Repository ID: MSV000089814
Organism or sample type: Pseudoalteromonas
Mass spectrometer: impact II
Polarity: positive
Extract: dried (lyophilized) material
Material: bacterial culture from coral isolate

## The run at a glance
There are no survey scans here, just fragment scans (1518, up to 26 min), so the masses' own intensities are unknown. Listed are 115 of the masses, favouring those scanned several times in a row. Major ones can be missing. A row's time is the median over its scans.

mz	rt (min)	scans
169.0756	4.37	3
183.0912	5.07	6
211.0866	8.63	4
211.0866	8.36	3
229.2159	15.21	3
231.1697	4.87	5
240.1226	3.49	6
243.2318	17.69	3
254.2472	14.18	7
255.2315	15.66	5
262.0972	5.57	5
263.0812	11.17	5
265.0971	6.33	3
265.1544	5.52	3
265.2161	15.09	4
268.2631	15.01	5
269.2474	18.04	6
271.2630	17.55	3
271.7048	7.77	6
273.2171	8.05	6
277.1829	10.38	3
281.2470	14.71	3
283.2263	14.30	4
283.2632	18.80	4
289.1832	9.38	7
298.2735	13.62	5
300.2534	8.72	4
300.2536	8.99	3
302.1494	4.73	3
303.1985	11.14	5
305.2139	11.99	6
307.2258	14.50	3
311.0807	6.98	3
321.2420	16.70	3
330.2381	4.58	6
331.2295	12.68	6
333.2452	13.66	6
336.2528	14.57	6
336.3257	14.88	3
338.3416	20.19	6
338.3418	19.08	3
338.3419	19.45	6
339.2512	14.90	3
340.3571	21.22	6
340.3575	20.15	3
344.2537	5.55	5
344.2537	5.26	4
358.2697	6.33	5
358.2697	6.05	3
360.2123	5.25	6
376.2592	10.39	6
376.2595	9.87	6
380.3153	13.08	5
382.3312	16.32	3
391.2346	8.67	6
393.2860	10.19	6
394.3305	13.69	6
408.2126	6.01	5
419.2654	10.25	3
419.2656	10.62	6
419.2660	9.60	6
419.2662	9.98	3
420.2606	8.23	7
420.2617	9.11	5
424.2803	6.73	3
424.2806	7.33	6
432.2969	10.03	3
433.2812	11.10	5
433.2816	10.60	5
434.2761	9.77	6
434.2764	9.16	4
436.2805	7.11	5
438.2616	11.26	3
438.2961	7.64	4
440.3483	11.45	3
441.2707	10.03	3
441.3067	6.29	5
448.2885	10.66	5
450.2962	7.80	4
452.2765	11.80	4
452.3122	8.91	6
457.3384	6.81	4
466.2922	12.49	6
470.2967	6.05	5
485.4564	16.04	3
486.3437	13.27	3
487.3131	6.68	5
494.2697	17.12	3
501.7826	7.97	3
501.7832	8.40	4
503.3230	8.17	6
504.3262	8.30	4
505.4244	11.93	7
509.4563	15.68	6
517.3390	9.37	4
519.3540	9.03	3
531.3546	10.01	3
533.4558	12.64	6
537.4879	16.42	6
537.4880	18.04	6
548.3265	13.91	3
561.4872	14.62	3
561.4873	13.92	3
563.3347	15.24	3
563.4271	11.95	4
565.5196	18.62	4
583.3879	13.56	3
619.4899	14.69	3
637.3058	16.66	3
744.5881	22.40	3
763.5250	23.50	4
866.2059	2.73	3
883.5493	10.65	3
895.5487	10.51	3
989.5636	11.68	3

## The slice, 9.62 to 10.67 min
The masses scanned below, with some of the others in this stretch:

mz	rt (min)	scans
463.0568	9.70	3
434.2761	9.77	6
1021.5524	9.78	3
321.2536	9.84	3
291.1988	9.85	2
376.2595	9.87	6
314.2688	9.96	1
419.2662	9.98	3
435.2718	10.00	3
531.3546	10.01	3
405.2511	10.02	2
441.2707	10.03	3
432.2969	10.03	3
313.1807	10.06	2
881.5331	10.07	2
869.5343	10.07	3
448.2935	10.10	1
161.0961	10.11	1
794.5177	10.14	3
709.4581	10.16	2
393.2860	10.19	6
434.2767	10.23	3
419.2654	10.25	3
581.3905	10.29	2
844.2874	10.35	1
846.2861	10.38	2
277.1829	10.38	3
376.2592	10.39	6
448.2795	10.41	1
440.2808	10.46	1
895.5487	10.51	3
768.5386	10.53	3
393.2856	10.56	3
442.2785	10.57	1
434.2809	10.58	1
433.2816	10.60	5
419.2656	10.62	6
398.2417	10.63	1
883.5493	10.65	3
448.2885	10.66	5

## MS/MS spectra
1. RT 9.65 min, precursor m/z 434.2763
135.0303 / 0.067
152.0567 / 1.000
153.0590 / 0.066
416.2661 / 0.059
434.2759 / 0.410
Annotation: Level 3: related to the [M+H]+ ion of a known compound, C=C1C(COC(=O)CCCCCCCC)C(O)CC1n1cnc2c(=O)[nH]c(N)nc21, with +CH4 (+16.0313 Da). So [M+H]+ of C22H35N5O4. The link is tentative.
Annotated peaks:
m/z 135.0303 C5H3N4O+
m/z 152.0567 C5H6N5O+
m/z 434.2759 precursor

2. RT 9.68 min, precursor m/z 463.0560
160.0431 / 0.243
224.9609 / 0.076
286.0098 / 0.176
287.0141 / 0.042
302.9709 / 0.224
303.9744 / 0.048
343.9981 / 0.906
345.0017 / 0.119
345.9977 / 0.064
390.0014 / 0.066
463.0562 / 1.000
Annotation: Ion formula probably C19H19N4O4S3+. Confidence 0.61.
Structure candidates for C19H18N4O4S3 [M+H]+, most likely first:
O=C(NCC(O)CO)C1CSC(c2csc(-c3csc(-c4ccccc4O)n3)n2)=N1 (in silico), p=17%
other, p=83%
Annotated peaks:
m/z 160.0431 C6H10NO2S+
m/z 286.0098 C13H8N3OS2+
m/z 302.9709 C13H7N2OS3+
m/z 343.9981 C15H10N3OS3+
m/z 345.9977 C11H12N3O4S3+
m/z 463.0562 precursor

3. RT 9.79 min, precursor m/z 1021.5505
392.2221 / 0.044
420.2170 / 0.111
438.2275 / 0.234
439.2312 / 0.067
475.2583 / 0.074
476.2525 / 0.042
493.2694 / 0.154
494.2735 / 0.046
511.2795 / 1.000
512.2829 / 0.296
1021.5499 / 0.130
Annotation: The ion is C58H77N4O12+. Confidence 0.96.
Annotated peaks:
m/z 392.2221 C25H30NO3+
m/z 438.2275 C26H32NO5+
m/z 475.2583 C29H35N2O4+
m/z 476.2525 C28H34N3O4+
m/z 511.2795 C29H39N2O6+
m/z 1021.5499 precursor

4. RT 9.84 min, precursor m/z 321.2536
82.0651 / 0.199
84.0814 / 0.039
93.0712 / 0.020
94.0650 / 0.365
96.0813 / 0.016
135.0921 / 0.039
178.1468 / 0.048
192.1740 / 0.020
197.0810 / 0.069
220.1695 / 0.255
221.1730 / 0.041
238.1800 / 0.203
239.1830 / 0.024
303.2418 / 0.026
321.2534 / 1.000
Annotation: Ion formula probably C19H33N2O2+. Confidence 0.82.
Annotated peaks:
m/z 82.0651 C5H8N+
m/z 84.0814 C5H10N+
m/z 94.0650 C6H8N+
m/z 96.0813 C6H10N+
m/z 135.0921 C8H11N2+
m/z 178.1468 C11H18N2+•
m/z 192.1740 C13H22N+
m/z 220.1695 C14H22NO+
m/z 238.1800 C14H24NO2+ (C5H9N lost)
m/z 303.2418 C19H31N2O+ (H2O lost)
m/z 321.2534 precursor

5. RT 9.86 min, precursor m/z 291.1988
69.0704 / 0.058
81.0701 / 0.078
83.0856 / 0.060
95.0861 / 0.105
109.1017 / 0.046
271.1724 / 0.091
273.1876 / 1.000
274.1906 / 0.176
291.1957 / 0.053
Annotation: C15H31O3S+; most likely C15H30O3S as [M+H]+. No structure assigned. Confidence 0.75.
Annotated peaks:
m/z 69.0704 C5H9+
m/z 81.0701 C6H9+
m/z 83.0856 C6H11+
m/z 95.0861 C7H11+
m/z 109.1017 C8H13+
m/z 273.1876 C15H29O2S+ (H2O lost)
m/z 291.1957 precursor

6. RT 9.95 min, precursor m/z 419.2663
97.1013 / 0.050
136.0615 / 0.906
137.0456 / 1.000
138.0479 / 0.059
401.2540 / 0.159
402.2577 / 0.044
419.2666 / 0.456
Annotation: By mass alone: 137.0456 C5H5N4O+, 136.0615 C5H6N5+, 97.1013 C7H13+. Formula: undetermined. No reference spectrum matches.

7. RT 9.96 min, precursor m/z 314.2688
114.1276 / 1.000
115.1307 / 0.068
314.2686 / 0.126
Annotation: The ion is C18H36NO3+. Confidence 0.97.
Annotated peaks:
m/z 114.1276 C7H16N+
m/z 314.2686 precursor

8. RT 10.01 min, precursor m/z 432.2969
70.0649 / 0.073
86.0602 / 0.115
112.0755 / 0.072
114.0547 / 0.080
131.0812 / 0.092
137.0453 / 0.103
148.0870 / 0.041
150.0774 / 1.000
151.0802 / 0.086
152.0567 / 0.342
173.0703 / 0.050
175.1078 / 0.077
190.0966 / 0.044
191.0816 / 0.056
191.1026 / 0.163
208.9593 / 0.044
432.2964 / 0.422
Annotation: By mass alone: 150.0774 C6H8N5+, 137.0453 C5H5N4O+, 131.0812 C5H11N2O2+, 114.0547 C5H8NO2+, 112.0755 C6H10NO+, 86.0602 C4H8NO+, 70.0649 C4H8N+. Formula: undetermined. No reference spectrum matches.

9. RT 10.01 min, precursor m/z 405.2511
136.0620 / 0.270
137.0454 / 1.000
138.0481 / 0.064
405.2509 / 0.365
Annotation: By mass alone: 137.0454 C5H5N4O+, 136.0620 C5H6N5+. Formula: undetermined. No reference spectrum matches.

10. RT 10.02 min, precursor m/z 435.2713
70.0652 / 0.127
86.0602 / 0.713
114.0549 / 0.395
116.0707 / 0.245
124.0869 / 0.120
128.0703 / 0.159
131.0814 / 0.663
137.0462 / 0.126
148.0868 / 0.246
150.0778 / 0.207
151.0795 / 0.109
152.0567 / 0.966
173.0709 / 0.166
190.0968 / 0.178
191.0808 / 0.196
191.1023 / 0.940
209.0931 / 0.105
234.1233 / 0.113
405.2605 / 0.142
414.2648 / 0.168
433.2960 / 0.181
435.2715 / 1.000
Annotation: Losses from the precursor: CH2O to 405.2605. By mass alone: 148.0868 C8H10N3+, 131.0814 C5H11N2O2+, 128.0703 C6H10NO2+, 124.0869 C6H10N3+, 116.0707 C5H10NO2+, 114.0549 C5H8NO2+, 86.0602 C4H8NO+, 70.0652 C4H8N+. Candidate ion formulas, none certain: C21H35N6O4+ 0.16. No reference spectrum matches.

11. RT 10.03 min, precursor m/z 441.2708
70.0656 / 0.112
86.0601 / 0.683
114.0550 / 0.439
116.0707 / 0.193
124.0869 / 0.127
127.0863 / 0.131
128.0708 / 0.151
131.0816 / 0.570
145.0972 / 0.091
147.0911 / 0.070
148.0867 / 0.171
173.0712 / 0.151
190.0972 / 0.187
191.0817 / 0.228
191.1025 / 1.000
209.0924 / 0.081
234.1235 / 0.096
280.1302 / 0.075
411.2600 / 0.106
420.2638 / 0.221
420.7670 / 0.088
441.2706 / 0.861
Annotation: Losses from the precursor: CH2O to 411.2600. By mass alone: 148.0867 C8H10N3+, 147.0911 C9H11N2+, 145.0972 C6H13N2O2+, 131.0816 C5H11N2O2+, 128.0708 C6H10NO2+, 127.0863 C6H11N2O+, 124.0869 C6H10N3+, 116.0707 C5H10NO2+, 114.0550 C5H8NO2+, 86.0601 C4H8NO+, 70.0656 C4H8N+. Candidate ion formulas, none certain: C21H37N4O6+ 0.19. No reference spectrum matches.

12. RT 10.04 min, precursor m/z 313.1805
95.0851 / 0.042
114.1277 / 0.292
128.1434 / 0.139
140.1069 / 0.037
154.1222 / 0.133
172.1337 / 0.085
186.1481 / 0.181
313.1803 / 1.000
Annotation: Ion formula probably C15H30NaO3S+. This ion alone may not settle the call.

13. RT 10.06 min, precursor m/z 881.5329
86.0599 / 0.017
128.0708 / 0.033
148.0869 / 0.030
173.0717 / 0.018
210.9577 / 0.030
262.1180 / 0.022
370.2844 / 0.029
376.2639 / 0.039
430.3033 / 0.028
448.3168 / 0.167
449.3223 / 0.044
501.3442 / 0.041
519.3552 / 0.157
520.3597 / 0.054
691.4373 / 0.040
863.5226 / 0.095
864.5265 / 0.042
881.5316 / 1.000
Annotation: Losses from the precursor: H2O to 863.5226. By mass alone: 148.0869 C8H10N3+, 128.0708 C6H10NO2+, 86.0599 C4H8NO+. Formula: undetermined. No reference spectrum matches.

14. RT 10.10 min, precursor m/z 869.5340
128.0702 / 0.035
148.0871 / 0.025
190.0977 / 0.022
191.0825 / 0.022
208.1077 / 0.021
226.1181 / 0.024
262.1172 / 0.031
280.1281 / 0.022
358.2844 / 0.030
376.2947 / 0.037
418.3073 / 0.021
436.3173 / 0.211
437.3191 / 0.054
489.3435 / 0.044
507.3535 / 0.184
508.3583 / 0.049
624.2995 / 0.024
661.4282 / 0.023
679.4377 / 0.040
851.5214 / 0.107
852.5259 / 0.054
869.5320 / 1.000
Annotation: Losses from the precursor: H2O to 851.5214. By mass alone: 148.0871 C8H10N3+, 128.0702 C6H10NO2+. Formula: undetermined. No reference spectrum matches.

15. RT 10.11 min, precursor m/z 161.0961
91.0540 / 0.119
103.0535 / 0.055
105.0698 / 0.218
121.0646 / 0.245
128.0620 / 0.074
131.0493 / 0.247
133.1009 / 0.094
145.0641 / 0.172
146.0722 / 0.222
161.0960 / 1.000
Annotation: The ion is C11H13O+. Confidence 1.00.
Annotated peaks:
m/z 91.0540 C7H7+ (C4H6O lost)
m/z 103.0535 C8H7+ (C3H6O lost)
m/z 105.0698 C8H9+ (C3H4O lost)
m/z 121.0646 C8H9O+ (C3H4 lost)
m/z 128.0620 C10H8+•
m/z 131.0493 C9H7O+ (C2H6 lost)
m/z 133.1009 C10H13+ (CO lost)
m/z 145.0641 C10H9O+ (CH4 lost)
m/z 146.0722 C10H10O+•
m/z 161.0960 precursor

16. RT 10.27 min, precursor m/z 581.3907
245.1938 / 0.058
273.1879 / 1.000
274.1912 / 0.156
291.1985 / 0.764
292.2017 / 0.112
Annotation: Ion formula probably C30H61O6S2+. Confidence 0.84.
Annotated peaks:
m/z 245.1938 C14H29OS+
m/z 273.1879 C15H29O2S+
m/z 291.1985 C15H31O3S+

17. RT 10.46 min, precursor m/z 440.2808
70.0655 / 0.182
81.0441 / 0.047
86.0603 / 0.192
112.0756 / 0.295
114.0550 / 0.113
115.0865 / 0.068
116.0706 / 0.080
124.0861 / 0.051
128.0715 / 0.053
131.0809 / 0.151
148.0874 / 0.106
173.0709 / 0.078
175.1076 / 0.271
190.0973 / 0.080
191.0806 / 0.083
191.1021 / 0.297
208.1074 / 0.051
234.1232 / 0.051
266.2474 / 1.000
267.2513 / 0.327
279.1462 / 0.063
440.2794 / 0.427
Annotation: By mass alone: 131.0809 C5H11N2O2+, 116.0706 C5H10NO2+, 115.0865 C5H11N2O+, 114.0550 C5H8NO2+, 112.0756 C6H10NO+, 86.0603 C4H8NO+, 70.0655 C4H8N+. Formula: undetermined. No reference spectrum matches.

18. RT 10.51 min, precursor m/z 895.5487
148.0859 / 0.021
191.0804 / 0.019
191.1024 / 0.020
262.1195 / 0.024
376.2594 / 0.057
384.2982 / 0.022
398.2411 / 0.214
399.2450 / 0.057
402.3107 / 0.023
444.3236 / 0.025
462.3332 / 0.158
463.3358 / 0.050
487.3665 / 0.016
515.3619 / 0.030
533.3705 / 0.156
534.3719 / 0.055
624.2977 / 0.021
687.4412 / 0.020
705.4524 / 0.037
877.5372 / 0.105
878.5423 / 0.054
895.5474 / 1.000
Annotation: [M+H]+ of C43H74N8O12; a weak lead is Pseudoalteropeptide A, CCCCCCC=CCCCCCCCC(=O)NC(Cc1cnc[nH]1)C(O)CC(O)CC(=O)NC(C)C(=O)NC(CCCN(O)C(C)=O)C(=O)NC(CCCN(O)C(C)=O)C(=O)O or something close to it. Confidence 0.62.
Annotated peaks:
m/z 148.0859 C8H10N3+
m/z 191.0804 C10H11N2O2+
m/z 191.1024 C7H15N2O4+
m/z 262.1195 C15H18O4+•
m/z 376.2594 C21H34N3O3+
m/z 402.3107 C24H40N3O2+
m/z 624.2977 C27H42N7O10+
m/z 877.5372 C43H73N8O11+ (H2O lost)
m/z 895.5474 precursor

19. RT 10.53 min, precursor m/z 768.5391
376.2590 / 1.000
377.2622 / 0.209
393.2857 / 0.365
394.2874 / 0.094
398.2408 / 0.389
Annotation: [2M+NH4]+ of C21H33N3O3; best candidate, uncertain: CC(C)(C)C(=O)Nc1cc(NC(=O)C(C)(C)C)cc(NC(=O)C(C)(C)C)c1. This ion alone may not settle the call. Confidence 0.58.
Annotated peaks:
m/z 376.2590 C21H34N3O3+
m/z 393.2857 C21H37N4O3+

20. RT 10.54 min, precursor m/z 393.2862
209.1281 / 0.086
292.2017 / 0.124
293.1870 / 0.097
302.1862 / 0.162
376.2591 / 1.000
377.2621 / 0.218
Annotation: Appears at about the same time as scan 19, and the two masses fit one molecule, C21H33N3O3, as [2M+NH4]+ there and [M+NH4]+ here. [M+NH4]+ of C21H33N3O3; best candidate, uncertain: CC(C)(C)C(=O)Nc1cc(NC(=O)C(C)(C)C)cc(NC(=O)C(C)(C)C)c1. Confidence 0.67. Class: Benzene and substituted derivatives.
Structure candidates for C21H33N3O3 [M+NH4]+, most likely first:
CC(C)(C)C(=O)Nc1cc(NC(=O)C(C)(C)C)cc(NC(=O)C(C)(C)C)c1, p=67%
N-[3,5-bis(2-methylbutanoylamino)phenyl]-2-methylbutanamide, CCC(C)C(=O)Nc1cc(NC(=O)C(C)CC)cc(NC(=O)C(C)CC)c1, p=5%
other, p=28%
Annotated peaks:
m/z 209.1281 C11H17N2O2+
m/z 292.2017 C16H26N3O2+
m/z 376.2591 C21H34N3O3+ (NH3 lost)

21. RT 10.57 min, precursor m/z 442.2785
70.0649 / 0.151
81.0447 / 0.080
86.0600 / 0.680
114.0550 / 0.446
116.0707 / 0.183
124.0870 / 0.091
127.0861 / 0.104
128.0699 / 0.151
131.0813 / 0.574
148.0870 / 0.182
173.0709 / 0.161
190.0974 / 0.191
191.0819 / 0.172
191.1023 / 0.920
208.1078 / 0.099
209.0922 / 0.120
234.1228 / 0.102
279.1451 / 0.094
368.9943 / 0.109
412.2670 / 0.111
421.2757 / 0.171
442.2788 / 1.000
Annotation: Losses from the precursor: CH2O to 412.2670. By mass alone: 148.0870 C8H10N3+, 131.0813 C5H11N2O2+, 127.0861 C6H11N2O+, 124.0870 C6H10N3+, 116.0707 C5H10NO2+, 114.0550 C5H8NO2+, 86.0600 C4H8NO+, 81.0447 C4H5N2+, 70.0649 C4H8N+. Formula: undetermined. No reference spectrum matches.

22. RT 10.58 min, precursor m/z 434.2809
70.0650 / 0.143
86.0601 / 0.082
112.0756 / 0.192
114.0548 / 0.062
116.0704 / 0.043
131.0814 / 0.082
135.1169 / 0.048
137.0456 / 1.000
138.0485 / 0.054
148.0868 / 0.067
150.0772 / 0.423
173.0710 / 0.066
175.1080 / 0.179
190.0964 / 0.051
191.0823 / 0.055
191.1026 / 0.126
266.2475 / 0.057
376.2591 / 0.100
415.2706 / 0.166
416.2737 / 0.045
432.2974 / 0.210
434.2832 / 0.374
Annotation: By mass alone: 150.0772 C6H8N5+, 148.0868 C8H10N3+, 137.0456 C5H5N4O+, 131.0814 C5H11N2O2+, 114.0548 C5H8NO2+, 112.0756 C6H10NO+, 86.0601 C4H8NO+, 70.0650 C4H8N+. Formula: undetermined. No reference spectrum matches.

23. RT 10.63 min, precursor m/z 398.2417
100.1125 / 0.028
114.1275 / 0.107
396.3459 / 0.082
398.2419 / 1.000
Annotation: [M+Na]+ of C21H33N3O3; best candidate, uncertain: CC(C)(C)C(=O)Nc1cc(NC(=O)C(C)(C)C)cc(NC(=O)C(C)(C)C)c1. Confidence 0.60. Class: Benzene and substituted derivatives. This ion alone may not settle the call.
Annotated peaks:
m/z 100.1125 C6H14N+
m/z 114.1275 C7H16N+
m/z 398.2419 precursor

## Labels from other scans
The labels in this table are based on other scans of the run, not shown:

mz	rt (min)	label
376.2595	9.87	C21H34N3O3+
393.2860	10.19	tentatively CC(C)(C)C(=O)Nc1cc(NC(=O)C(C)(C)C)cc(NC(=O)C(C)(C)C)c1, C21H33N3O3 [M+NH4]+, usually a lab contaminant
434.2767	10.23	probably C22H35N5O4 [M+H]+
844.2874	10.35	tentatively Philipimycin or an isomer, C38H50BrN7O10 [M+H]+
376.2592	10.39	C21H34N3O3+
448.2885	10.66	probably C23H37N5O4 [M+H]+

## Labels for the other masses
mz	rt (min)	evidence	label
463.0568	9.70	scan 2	tentatively C19H19N4O4S3+
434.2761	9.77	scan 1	probably C22H35N5O4 [M+H]+
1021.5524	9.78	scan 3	C58H77N4O12+
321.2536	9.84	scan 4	tentatively C19H33N2O2+
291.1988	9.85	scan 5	probably C15H30O3S [M+H]+
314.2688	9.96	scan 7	C18H36NO3+
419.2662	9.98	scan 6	not assigned
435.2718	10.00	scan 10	not assigned
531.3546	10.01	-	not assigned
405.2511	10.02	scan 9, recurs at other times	not assigned (perhaps background, or a peak's tail)
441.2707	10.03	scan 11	not assigned
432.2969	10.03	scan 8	not assigned
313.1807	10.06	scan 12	tentatively C15H30NaO3S+
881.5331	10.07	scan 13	not assigned
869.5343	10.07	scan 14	not assigned
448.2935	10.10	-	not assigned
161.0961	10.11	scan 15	C11H13O+
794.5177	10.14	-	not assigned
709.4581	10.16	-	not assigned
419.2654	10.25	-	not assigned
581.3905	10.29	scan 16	tentatively C30H61O6S2+
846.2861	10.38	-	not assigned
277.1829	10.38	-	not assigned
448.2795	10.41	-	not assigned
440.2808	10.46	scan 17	not assigned
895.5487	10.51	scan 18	tentatively Pseudoalteropeptide A or an isomer, C43H74N8O12 [M+H]+
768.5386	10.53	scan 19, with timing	probably [2M+NH4]+ of the molecule that gives 393.2856 (C21H33N3O3), usually a lab contaminant
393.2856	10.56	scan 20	tentatively CC(C)(C)C(=O)Nc1cc(NC(=O)C(C)(C)C)cc(NC(=O)C(C)(C)C)c1, C21H33N3O3 [M+NH4]+, usually a lab contaminant
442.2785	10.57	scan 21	not assigned
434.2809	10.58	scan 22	not assigned
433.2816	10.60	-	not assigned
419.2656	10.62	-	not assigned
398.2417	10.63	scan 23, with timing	probably [M+Na]+ of the molecule that gives 393.2856 (C21H33N3O3), usually a lab contaminant
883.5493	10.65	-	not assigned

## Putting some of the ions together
- At 10.56 min, 3 masses probably come from one molecule, tentatively CC(C)(C)C(=O)Nc1cc(NC(=O)C(C)(C)C)cc(NC(=O)C(C)(C)C)c1 (C21H33N3O3), usually a lab contaminant: 393.2856 [M+NH4]+, 398.2417 [M+Na]+ and 768.5386 [2M+NH4]+.